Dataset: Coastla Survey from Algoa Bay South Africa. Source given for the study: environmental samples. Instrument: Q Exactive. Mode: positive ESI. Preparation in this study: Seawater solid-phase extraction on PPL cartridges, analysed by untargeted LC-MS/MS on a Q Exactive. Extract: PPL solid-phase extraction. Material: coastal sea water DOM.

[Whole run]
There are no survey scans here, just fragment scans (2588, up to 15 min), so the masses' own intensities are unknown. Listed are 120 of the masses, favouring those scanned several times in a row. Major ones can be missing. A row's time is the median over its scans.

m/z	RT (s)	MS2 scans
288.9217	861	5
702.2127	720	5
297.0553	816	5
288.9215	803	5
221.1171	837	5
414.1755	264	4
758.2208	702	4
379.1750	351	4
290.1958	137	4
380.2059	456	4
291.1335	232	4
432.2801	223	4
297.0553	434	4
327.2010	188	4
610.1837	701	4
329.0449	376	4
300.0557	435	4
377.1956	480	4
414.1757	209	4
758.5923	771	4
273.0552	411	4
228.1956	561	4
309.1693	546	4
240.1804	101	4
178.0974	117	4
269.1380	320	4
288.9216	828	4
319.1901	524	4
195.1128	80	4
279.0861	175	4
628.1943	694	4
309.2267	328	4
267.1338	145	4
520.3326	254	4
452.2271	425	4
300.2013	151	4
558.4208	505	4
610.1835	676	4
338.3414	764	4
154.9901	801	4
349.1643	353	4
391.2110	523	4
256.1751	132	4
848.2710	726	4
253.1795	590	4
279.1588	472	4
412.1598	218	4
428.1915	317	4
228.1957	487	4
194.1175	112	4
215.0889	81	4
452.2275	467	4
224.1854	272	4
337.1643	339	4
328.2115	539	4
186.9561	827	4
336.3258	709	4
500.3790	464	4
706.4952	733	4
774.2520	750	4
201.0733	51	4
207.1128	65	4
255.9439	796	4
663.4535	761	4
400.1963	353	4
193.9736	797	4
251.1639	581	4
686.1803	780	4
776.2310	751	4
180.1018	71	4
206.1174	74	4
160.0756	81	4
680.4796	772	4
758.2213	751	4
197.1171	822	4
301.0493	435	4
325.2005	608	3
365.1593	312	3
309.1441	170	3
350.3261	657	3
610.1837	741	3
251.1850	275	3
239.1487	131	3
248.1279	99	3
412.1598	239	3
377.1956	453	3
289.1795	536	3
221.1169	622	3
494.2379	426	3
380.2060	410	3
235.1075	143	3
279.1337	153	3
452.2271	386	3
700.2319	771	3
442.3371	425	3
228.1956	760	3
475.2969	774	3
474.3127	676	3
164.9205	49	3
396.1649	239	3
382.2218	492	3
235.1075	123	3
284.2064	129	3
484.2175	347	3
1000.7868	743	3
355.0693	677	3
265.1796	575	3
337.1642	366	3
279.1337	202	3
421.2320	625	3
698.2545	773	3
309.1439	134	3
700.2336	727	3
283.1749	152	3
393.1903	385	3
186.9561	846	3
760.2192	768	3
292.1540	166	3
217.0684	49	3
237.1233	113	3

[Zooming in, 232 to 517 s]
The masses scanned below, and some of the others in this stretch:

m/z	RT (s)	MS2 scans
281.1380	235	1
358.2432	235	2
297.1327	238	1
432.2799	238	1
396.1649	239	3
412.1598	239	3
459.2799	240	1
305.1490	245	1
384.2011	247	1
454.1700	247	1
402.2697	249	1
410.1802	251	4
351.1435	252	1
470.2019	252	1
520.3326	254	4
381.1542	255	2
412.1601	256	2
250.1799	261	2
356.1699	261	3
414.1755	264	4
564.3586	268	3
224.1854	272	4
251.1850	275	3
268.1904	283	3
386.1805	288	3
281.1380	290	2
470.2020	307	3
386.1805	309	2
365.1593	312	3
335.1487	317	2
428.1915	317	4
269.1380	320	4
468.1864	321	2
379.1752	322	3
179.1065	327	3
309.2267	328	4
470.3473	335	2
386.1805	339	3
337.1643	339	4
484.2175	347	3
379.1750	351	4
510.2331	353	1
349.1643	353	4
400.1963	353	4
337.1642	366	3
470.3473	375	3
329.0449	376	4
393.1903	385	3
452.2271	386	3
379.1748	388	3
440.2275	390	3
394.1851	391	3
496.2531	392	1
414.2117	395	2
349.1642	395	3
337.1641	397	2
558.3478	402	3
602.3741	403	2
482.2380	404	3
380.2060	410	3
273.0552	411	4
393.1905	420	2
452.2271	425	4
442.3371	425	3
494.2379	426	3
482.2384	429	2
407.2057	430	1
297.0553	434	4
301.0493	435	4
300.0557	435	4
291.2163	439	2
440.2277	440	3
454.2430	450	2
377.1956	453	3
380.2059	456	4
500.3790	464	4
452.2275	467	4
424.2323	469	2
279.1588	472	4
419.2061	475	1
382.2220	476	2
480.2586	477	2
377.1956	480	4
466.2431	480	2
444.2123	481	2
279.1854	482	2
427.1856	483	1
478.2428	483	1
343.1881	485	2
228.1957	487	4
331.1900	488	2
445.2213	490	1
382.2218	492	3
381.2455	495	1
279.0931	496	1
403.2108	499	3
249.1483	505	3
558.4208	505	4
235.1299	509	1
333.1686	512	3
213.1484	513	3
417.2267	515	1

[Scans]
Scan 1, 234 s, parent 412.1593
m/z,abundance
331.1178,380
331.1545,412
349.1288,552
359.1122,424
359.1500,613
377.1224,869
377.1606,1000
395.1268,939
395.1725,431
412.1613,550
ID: C19H26NO9+; most likely C19H22O9 as [M+NH4]+. No structure assigned.

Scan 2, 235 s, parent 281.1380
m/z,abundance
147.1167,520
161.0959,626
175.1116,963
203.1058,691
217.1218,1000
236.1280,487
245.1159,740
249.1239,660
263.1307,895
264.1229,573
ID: C15H21O5+; most likely C15H20O5 as [M+H]+. No structure assigned. Confidence 0.87.
Peaks: m/z 217.1218 C14H17O2+ | m/z 175.1116 C12H15O+ | m/z 161.0959 C11H13O+ | m/z 147.1167 C11H15+

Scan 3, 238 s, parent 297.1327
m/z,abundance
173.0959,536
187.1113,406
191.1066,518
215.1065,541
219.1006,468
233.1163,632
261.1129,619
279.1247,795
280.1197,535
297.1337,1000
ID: C15H21O6+; most likely C15H20O6 as [M+H]+. No structure assigned. Confidence 0.84.
Peaks: m/z 297.1337 precursor | m/z 261.1129 C15H17O4+ | m/z 215.1065 C14H15O2+ | m/z 191.1066 C12H15O2+ | m/z 187.1113 C13H15O+ | m/z 173.0959 C12H13O+

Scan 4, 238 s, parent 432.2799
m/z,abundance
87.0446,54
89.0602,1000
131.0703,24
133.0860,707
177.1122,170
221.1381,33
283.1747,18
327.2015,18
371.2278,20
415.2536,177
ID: Likely Nonaethylene glycol, OCCOCCOCCOCCOCCOCCOCCOCCOCCO (C18H38O10, [M+NH4]+). Confidence 0.88. Likely class: Organooxygen compounds.
Peaks: m/z 415.2536 C18H39O10+ | m/z 177.1122 C8H17O4+ (*CCOCCOCCOCCO) | m/z 89.0602 C4H9O2+ (*CCOCCO) | m/z 87.0446 C4H7O2+
Possible structures for C18H38O10 [M+NH4]+ (probability): Nonaethylene glycol, OCCOCCOCCOCCOCCOCCOCCOCCOCCO 88% | none of these 12%

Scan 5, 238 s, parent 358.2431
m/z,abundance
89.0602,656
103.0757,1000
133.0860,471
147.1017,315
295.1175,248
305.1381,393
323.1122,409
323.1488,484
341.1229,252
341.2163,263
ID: [M+NH4]+ of C15H32O8; a weak lead is COCCOCCOCCOCCOCCOCCOCCO or something close to it.

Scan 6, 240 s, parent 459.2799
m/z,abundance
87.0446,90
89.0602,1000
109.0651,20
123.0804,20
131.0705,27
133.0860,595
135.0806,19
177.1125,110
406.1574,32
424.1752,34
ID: Likely decaethylene glycol, OCCOCCOCCOCCOCCOCCOCCOCCOCCOCCO (C20H42O11, [M+H]+). Confidence 0.89. Likely class: Organooxygen compounds.
Peaks: m/z 177.1125 C8H17O4+ (*CCOCCOCCOCCO) | m/z 89.0602 C4H9O2+ (*CCOCCO) | m/z 87.0446 C4H7O2+
Possible structures for C20H42O11 [M+H]+ (probability): decaethylene glycol, OCCOCCOCCOCCOCCOCCOCCOCCOCCOCCO 89% | none of these 11%

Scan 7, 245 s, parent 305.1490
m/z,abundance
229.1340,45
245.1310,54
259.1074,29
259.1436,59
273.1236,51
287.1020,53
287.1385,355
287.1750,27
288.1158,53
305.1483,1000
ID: Precursor loses H2O to 287.1385, CH4O to 273.1236, CH2O2 to 259.1436.

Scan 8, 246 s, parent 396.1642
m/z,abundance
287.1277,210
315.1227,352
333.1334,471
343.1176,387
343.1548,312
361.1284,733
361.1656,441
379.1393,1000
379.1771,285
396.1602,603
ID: Tentative formulas, best first: C19H26NO8+, score 0.77. If C19H26NO8+: peaks explained: 379.1393 C19H23O8+, 361.1284 C19H21O7+, 343.1176 C19H19O6+, 333.1334 C18H21O6+, 315.1227 C18H19O5+, 287.1277 C17H19O4+. Precursor loses NH3 to 379.1393, H2O + NH3 to 361.1284.

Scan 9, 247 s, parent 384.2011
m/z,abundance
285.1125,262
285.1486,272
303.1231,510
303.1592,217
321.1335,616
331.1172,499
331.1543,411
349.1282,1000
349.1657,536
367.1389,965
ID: C19H30NO7+; most likely C19H26O7 as [M+NH4]+. No structure assigned. Confidence 0.99.
Peaks: m/z 349.1657 C19H25O6+ | m/z 331.1543 C19H23O5+ | m/z 321.1335 C17H21O6+ | m/z 303.1592 C18H23O4+ | m/z 303.1231 C17H19O5+ | m/z 285.1486 C18H21O3+ | m/z 285.1125 C17H17O4+

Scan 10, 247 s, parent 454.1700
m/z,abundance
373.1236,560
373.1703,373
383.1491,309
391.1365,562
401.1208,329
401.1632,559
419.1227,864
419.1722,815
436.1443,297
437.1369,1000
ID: Tentative composition C21H28NO10+. A better scan would help confirm this.

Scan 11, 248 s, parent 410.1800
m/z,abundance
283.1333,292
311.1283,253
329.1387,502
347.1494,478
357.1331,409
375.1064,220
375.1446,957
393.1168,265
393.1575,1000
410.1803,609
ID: C20H28NO8+; most likely C20H24O8 as [M+NH4]+. No structure assigned. Confidence 0.95.
Peaks: m/z 410.1803 precursor | m/z 375.1446 C20H23O7+ | m/z 357.1331 C20H21O6+ | m/z 347.1494 C19H23O6+ | m/z 329.1387 C19H21O5+ | m/z 311.1283 C19H19O4+ | m/z 283.1333 C18H19O3+

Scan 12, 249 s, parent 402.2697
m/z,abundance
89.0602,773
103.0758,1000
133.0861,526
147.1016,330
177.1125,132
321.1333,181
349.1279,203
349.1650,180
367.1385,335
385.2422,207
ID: [M+NH4]+ of C17H36O9; a weak lead is COCCOCCOCCOCCOCCOCCOCCOCCO or something close to it. Confidence 0.52.
Peaks: m/z 177.1125 C8H17O4+ | m/z 147.1016 C7H15O3+ | m/z 103.0758 C5H11O2+ | m/z 89.0602 C4H9O2+
Possible structures for C17H36O9 [M+NH4]+ (probability): COCCOCCOCCOCCOCCOCCOCCOCCO 35% | none of these 65%

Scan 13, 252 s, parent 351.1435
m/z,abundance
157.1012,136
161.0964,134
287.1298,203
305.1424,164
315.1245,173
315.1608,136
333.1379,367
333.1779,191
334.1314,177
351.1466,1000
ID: C18H23O7+; most likely C18H22O7 as [M+H]+. No structure assigned.

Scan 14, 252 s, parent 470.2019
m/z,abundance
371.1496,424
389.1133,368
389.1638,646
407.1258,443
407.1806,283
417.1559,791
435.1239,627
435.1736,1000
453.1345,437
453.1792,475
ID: The ion is C22H32NO10+. Confidence 0.97.
Peaks: m/z 417.1559 C22H25O8+ | m/z 407.1806 C17H29NO10+• | m/z 371.1496 C21H23O6+

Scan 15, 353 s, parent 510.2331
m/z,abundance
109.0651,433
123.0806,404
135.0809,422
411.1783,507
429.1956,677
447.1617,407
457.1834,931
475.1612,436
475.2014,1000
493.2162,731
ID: C25H36NO10+; most likely C25H32O10 as [M+NH4]+. No structure assigned. Confidence 0.95.
Peaks: m/z 109.0651 C7H9O+

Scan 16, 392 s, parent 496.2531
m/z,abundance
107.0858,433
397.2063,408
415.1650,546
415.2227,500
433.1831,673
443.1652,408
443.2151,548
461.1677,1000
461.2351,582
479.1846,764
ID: The ion is C25H38NO9+. Confidence 0.99.
Peaks: m/z 443.2151 C21H33NO9+• | m/z 107.0858 C8H11+

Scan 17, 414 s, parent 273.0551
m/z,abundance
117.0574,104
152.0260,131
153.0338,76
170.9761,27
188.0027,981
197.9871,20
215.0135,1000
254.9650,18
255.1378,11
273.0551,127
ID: Tentative composition C12H15Cl2N2O+. Confidence 0.81.
Peaks: m/z 273.0551 precursor | m/z 215.0135 C9H9Cl2N2+ | m/z 188.0027 C8H8Cl2N+ | m/z 152.0260 C8H7ClN+ | m/z 117.0574 C8H7N+•

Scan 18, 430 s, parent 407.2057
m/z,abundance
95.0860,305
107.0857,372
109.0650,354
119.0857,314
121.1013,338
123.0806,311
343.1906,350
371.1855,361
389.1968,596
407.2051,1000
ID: C22H31O7+; most likely C22H30O7 as [M+H]+. No structure assigned. Confidence 0.94.
Peaks: m/z 407.2051 precursor | m/z 389.1968 C22H29O6+ | m/z 371.1855 C22H27O5+ | m/z 343.1906 C21H27O4+ | m/z 121.1013 C9H13+ | m/z 119.0857 C9H11+ | m/z 109.0650 C7H9O+ | m/z 107.0857 C8H11+ | m/z 95.0860 C7H11+

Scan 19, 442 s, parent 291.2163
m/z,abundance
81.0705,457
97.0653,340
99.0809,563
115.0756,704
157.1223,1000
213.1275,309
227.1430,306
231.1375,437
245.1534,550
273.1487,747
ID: Tentative composition C15H31O5+. This spectrum alone may not be enough to confirm it. Confidence 0.74.
Peaks: m/z 157.1223 C9H17O2+ | m/z 115.0756 C6H11O2+ | m/z 99.0809 C6H11O+ | m/z 97.0653 C6H9O+ | m/z 81.0705 C6H9+
Possible structures for C15H30O5 [M+H]+ (probability): C=CCOCC(C)OCC(C)OCC(C)OCC(C)O 15% | 2-[2-[2-(2-prop-2-enoxypropoxy)propoxy]propoxy]propan-1-ol, C=CCOC(C)COC(C)COC(C)COC(C)CO 5% | none of these 80%

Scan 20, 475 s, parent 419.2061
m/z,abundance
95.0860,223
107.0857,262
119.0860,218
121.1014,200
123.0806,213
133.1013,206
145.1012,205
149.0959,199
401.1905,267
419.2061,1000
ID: C23H31O7+; most likely C23H30O7 as [M+H]+. No structure assigned. Confidence 0.84.
Peaks: m/z 419.2061 precursor | m/z 149.0959 C10H13O+ | m/z 145.1012 C11H13+ | m/z 121.1014 C9H13+ | m/z 119.0860 C9H11+ | m/z 107.0857 C8H11+ | m/z 95.0860 C7H11+

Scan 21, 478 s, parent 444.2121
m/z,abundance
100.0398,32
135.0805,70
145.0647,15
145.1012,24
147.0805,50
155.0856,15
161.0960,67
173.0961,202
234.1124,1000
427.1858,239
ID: Likely CC(C)(c1ccc(OCC2CNC(=O)O2)cc1)c1ccc(OCC2CNC(=O)O2)cc1 (C23H26N2O6, [M+NH4]+). Confidence 0.73.
Peaks: m/z 234.1124 C13H16NO3+ (*C(C)(C)c1ccc(OCC2CNC(=O)O2)cc1) | m/z 173.0961 C12H13O+ | m/z 161.0960 C11H13O+ | m/z 147.0805 C10H11O+
Possible structures for C23H26N2O6 [M+NH4]+ (probability): CC(C)(c1ccc(OCC2CNC(=O)O2)cc1)c1ccc(OCC2CNC(=O)O2)cc1 73% | none of these 27%

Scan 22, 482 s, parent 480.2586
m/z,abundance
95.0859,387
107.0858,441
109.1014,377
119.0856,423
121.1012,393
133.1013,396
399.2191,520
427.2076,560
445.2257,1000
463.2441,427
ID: C25H38NO8+; most likely C25H34O8 as [M+NH4]+. No structure assigned. Confidence 0.95.
Peaks: m/z 121.1012 C9H13+ | m/z 119.0856 C9H11+ | m/z 109.1014 C8H13+ | m/z 107.0858 C8H11+ | m/z 95.0859 C7H11+

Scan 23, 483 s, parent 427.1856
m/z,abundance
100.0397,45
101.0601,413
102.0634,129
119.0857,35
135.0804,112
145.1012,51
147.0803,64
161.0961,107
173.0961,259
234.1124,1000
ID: Elutes with scan 21, and the two masses fit one molecule, C23H26N2O6, as [M+NH4]+ there and [M+H]+ here. [M+H]+ of C23H26N2O6; best candidate, uncertain: CC(C)(c1ccc(OCC2CNC(=O)O2)cc1)c1ccc(OCC2CNC(=O)O2)cc1. Confidence 0.50.
Peaks: m/z 234.1124 C13H16NO3+ | m/z 173.0961 C12H13O+ | m/z 161.0961 C11H13O+ | m/z 147.0803 C10H11O+ | m/z 145.1012 C11H13+ | m/z 101.0601 C5H9O2+ | m/z 100.0397 C4H6NO2+
Possible structures for C23H26N2O6 [M+H]+ (probability): CC(C)(c1ccc(OCC2CNC(=O)O2)cc1)c1ccc(OCC2CNC(=O)O2)cc1 50% | CC(C)(c1ccc(OCC2COC(=N)O2)cc1)c1ccc(OCC2COC(=N)O2)cc1 (in silico) 3% | none of these 47%

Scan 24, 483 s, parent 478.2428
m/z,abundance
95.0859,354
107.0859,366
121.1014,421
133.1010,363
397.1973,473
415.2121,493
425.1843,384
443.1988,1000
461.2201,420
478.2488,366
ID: The ion is C25H36NO8+. Confidence 0.97.
Peaks: m/z 478.2488 precursor | m/z 415.2121 C24H31O6+ | m/z 121.1014 C9H13+ | m/z 107.0859 C8H11+ | m/z 95.0859 C7H11+

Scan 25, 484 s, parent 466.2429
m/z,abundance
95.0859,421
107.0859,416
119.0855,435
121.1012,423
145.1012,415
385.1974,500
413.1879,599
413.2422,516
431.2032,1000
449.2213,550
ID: The ion is C24H36NO8+. Confidence 0.99.
Peaks: m/z 413.2422 C21H35NO7+• | m/z 145.1012 C11H13+ | m/z 121.1012 C9H13+ | m/z 119.0855 C9H11+ | m/z 107.0859 C8H11+ | m/z 95.0859 C7H11+

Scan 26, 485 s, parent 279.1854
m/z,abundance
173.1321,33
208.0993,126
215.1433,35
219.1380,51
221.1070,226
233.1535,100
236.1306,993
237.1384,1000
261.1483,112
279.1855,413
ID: C19H23N2+; most likely C19H22N2 as [M+H]+. No structure assigned. Confidence 0.88.
Peaks: m/z 279.1855 precursor | m/z 237.1384 C16H17N2+ | m/z 236.1306 C16H16N2+• | m/z 221.1070 C15H13N2+ | m/z 208.0993 C14H12N2+•
Possible structures for C19H22N2 [M+H]+ (probability): CCN(c1ccc(-c2cc3ccccc3[nH]2)cc1)C(C)C (in silico) 10% | none of these 90%

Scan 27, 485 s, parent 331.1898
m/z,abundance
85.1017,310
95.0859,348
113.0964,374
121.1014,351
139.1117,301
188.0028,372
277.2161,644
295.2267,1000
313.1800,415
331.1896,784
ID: The ion is C20H27O4+. Confidence 0.96.
Peaks: m/z 331.1896 precursor | m/z 313.1800 C20H25O3+ | m/z 139.1117 C9H15O+ | m/z 121.1014 C9H13+ | m/z 113.0964 C7H13O+ | m/z 95.0859 C7H11+ | m/z 85.1017 C6H13+

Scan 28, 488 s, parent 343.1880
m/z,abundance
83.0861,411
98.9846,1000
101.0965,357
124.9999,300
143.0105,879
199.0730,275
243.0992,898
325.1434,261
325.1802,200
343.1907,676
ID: [M+H]+ of C14H31O7P; a weak lead is bis(2-butoxyethyl) 2-hydroxyethyl phosphate, CCCCOCCOP(=O)(OCCO)OCCOCCCC or something close to it. Confidence 0.51.
Peaks: m/z 343.1907 precursor | m/z 243.0992 C8H20O6P+ | m/z 199.0730 C6H16O5P+ | m/z 143.0105 C2H8O5P+ | m/z 124.9999 C2H6O4P+ | m/z 101.0965 C6H13O+ | m/z 98.9846 H4O4P+ | m/z 83.0861 C6H11+
Possible structures for C14H31O7P [M+H]+ (probability): bis(2-butoxyethyl) 2-hydroxyethyl phosphate, CCCCOCCOP(=O)(OCCO)OCCOCCCC 23% | none of these 77%

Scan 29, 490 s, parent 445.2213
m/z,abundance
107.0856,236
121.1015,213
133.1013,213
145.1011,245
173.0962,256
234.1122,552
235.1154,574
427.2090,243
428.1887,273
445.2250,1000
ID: C25H33O7+; most likely C25H32O7 as [M+H]+. No structure assigned. Confidence 0.78.
Peaks: m/z 445.2250 precursor | m/z 173.0962 C12H13O+ | m/z 145.1011 C11H13+ | m/z 121.1015 C9H13+ | m/z 107.0856 C8H11+

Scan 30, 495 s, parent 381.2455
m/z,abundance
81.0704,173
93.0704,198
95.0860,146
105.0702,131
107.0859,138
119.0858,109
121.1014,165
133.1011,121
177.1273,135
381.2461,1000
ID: Tentative formulas, best first: C22H37O3S+, score 0.52. If C22H37O3S+: fragment formulas: 177.1273 C12H17O+, 121.1014 C9H13+, 119.0858 C9H11+, 107.0859 C8H11+, 105.0702 C8H9+, 95.0860 C7H11+, 93.0704 C7H9+, 81.0704 C6H9+.

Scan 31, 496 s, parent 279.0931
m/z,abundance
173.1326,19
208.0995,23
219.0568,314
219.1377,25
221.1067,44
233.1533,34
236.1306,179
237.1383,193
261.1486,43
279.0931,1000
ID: Tentative composition C18H16OP+.

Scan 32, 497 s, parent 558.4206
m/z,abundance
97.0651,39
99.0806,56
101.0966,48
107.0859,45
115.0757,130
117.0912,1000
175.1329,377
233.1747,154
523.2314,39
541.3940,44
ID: [M+NH4]+ of C27H56O10; best candidate, uncertain: PPG (9), CC(O)COC(C)COC(C)COC(C)COC(C)COC(C)COC(C)COC(C)COC(C)CO. Confidence 0.64.
Peaks: m/z 233.1747 C12H25O4+ | m/z 175.1329 C9H19O3+ | m/z 117.0912 C6H13O2+ | m/z 115.0757 C6H11O2+ | m/z 107.0859 C8H11+ | m/z 101.0966 C6H13O+ | m/z 99.0806 C6H11O+
Possible structures for C27H56O10 [M+NH4]+ (probability): PPG (9), CC(O)COC(C)COC(C)COC(C)COC(C)COC(C)COC(C)COC(C)COC(C)CO 64% | none of these 36%

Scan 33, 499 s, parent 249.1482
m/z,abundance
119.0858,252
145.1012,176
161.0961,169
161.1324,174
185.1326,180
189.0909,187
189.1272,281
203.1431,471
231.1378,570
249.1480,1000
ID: C15H21O3+; most likely C15H20O3 as [M+H]+. No structure assigned. Confidence 0.81.
Peaks: m/z 249.1480 precursor | m/z 231.1378 C15H19O2+ | m/z 203.1431 C14H19O+ | m/z 189.1272 C13H17O+ | m/z 189.0909 C12H13O2+ | m/z 185.1326 C14H17+ | m/z 161.1324 C12H17+ | m/z 161.0961 C11H13O+ | m/z 145.1012 C11H13+ | m/z 119.0858 C9H11+

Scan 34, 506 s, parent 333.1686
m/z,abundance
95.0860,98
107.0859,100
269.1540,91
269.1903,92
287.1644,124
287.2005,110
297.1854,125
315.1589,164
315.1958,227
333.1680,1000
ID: Precursor loses H2O to 315.1589, CH2O2 to 287.1644, CH2O2 + H2O to 269.1540. By mass alone: 107.0859 C8H11+, 95.0860 C7H11+.

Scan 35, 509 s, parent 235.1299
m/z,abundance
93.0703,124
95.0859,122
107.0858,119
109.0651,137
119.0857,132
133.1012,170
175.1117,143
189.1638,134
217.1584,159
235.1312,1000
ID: Tentative composition C12H20NaO3+. Confidence 0.78.
Peaks: m/z 235.1312 precursor | m/z 175.1117 C12H15O+ | m/z 119.0857 C9H11+ | m/z 109.0651 C7H9O+ | m/z 107.0858 C8H11+ | m/z 95.0859 C7H11+ | m/z 93.0703 C7H9+

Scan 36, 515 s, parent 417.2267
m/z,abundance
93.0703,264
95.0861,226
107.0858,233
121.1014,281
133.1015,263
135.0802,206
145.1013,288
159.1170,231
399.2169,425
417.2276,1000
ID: C24H33O6+; most likely C24H32O6 as [M+H]+. No structure assigned. Confidence 0.76.
Peaks: m/z 417.2276 precursor | m/z 399.2169 C24H31O5+ | m/z 159.1170 C12H15+ | m/z 145.1013 C11H13+ | m/z 121.1014 C9H13+ | m/z 107.0858 C8H11+ | m/z 95.0861 C7H11+ | m/z 93.0703 C7H9+

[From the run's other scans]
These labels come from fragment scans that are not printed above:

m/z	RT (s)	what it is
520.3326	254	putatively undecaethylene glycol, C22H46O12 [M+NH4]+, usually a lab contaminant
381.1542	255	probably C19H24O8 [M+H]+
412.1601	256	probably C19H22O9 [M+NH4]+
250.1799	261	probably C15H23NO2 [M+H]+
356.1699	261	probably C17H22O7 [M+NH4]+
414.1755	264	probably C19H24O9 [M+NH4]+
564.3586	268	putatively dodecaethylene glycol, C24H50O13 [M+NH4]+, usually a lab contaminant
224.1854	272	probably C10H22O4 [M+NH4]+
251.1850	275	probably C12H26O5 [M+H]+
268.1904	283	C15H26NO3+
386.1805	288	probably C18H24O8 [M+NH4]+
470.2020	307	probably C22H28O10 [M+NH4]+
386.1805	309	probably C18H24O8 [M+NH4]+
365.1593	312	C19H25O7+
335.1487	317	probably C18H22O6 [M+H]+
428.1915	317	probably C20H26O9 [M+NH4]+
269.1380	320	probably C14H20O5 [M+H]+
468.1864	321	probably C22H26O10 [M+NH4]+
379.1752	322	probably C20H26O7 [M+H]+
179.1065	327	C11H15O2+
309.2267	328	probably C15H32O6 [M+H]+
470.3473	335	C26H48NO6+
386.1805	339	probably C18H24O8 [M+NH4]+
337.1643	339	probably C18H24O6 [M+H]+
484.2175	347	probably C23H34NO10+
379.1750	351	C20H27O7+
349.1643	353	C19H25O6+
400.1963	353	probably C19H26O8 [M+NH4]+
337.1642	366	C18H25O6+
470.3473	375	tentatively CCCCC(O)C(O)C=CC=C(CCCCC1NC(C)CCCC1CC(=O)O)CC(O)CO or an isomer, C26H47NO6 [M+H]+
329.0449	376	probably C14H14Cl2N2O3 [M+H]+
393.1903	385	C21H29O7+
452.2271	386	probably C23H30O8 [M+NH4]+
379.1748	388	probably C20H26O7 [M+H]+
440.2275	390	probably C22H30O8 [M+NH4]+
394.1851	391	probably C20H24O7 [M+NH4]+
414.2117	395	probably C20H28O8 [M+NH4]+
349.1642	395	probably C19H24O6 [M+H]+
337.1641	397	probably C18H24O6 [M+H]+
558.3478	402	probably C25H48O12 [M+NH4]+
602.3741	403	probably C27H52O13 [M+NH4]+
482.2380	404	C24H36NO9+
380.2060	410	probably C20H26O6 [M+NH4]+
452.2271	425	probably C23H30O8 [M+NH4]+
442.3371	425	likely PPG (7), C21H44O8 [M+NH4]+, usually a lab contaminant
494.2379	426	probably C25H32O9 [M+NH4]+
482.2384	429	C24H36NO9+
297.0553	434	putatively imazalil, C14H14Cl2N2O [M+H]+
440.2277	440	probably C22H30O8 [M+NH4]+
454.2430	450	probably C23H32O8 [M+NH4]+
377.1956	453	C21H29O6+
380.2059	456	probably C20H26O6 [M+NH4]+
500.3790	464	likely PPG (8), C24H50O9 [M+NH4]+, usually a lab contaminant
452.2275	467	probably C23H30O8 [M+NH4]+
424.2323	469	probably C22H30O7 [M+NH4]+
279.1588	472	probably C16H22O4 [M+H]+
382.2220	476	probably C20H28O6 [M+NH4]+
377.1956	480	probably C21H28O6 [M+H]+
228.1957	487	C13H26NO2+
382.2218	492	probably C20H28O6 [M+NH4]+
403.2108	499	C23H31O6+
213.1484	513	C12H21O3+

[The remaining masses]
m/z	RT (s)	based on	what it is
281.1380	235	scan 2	probably C15H20O5 [M+H]+
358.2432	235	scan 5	tentatively COCCOCCOCCOCCOCCOCCOCCO or an isomer, C15H32O8 [M+NH4]+, usually a lab contaminant
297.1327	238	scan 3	probably C15H20O6 [M+H]+
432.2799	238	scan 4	likely Nonaethylene glycol, C18H38O10 [M+NH4]+, usually a lab contaminant
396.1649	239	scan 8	not assigned
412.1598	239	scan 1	probably C19H22O9 [M+NH4]+
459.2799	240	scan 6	likely decaethylene glycol, C20H42O11 [M+H]+, usually a lab contaminant
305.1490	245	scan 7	not assigned
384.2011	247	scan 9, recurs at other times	probably C19H26O7 [M+NH4]+ (perhaps background, or a peak's tail)
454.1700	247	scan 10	tentatively C21H28NO10+
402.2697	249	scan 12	tentatively COCCOCCOCCOCCOCCOCCOCCOCCO or an isomer, C17H36O9 [M+NH4]+, usually a lab contaminant
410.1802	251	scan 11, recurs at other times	probably C20H24O8 [M+NH4]+ (perhaps background, or a peak's tail)
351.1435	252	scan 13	probably C18H22O7 [M+H]+
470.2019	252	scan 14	C22H32NO10+
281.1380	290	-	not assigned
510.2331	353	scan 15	probably C25H32O10 [M+NH4]+
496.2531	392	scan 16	C25H38NO9+
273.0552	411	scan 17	tentatively C12H15Cl2N2O+
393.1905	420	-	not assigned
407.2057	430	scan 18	probably C22H30O7 [M+H]+
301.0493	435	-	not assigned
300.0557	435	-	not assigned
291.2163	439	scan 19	tentatively C15H31O5+
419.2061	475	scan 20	probably C23H30O7 [M+H]+
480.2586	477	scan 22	probably C25H34O8 [M+NH4]+
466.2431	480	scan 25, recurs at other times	C24H36NO8+ (perhaps background, or a peak's tail)
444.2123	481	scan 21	likely CC(C)(c1ccc(OCC2CNC(=O)O2)cc1)c1ccc(OCC2CNC(=O)O2)cc1, C23H26N2O6 [M+NH4]+, usually a lab contaminant
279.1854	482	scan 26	probably C19H22N2 [M+H]+
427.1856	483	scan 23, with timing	probably [M+H]+ of the molecule that gives 444.2123 (C23H26N2O6), usually a lab contaminant
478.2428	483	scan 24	C25H36NO8+
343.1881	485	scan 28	tentatively bis(2-butoxyethyl) 2-hydroxyethyl phosphate or an isomer, C14H31O7P [M+H]+, usually a lab contaminant
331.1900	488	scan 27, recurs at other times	C20H27O4+ (perhaps background, or a peak's tail)
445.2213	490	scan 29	probably C25H32O7 [M+H]+
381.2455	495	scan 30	not assigned
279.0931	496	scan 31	tentatively C18H16OP+
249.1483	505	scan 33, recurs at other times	probably C15H20O3 [M+H]+ (perhaps background, or a peak's tail)
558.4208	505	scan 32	tentatively PPG (9), C27H56O10 [M+NH4]+, usually a lab contaminant
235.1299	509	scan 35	tentatively C12H20NaO3+
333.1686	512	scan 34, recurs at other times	not assigned (perhaps background, or a peak's tail)
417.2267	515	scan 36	probably C24H32O6 [M+H]+

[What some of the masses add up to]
- At 481 s, 2 masses probably come from one molecule, likely CC(C)(c1ccc(OCC2CNC(=O)O2)cc1)c1ccc(OCC2CNC(=O)O2)cc1 (C23H26N2O6), usually a lab contaminant: 444.2123 [M+NH4]+ and 427.1856 [M+H]+.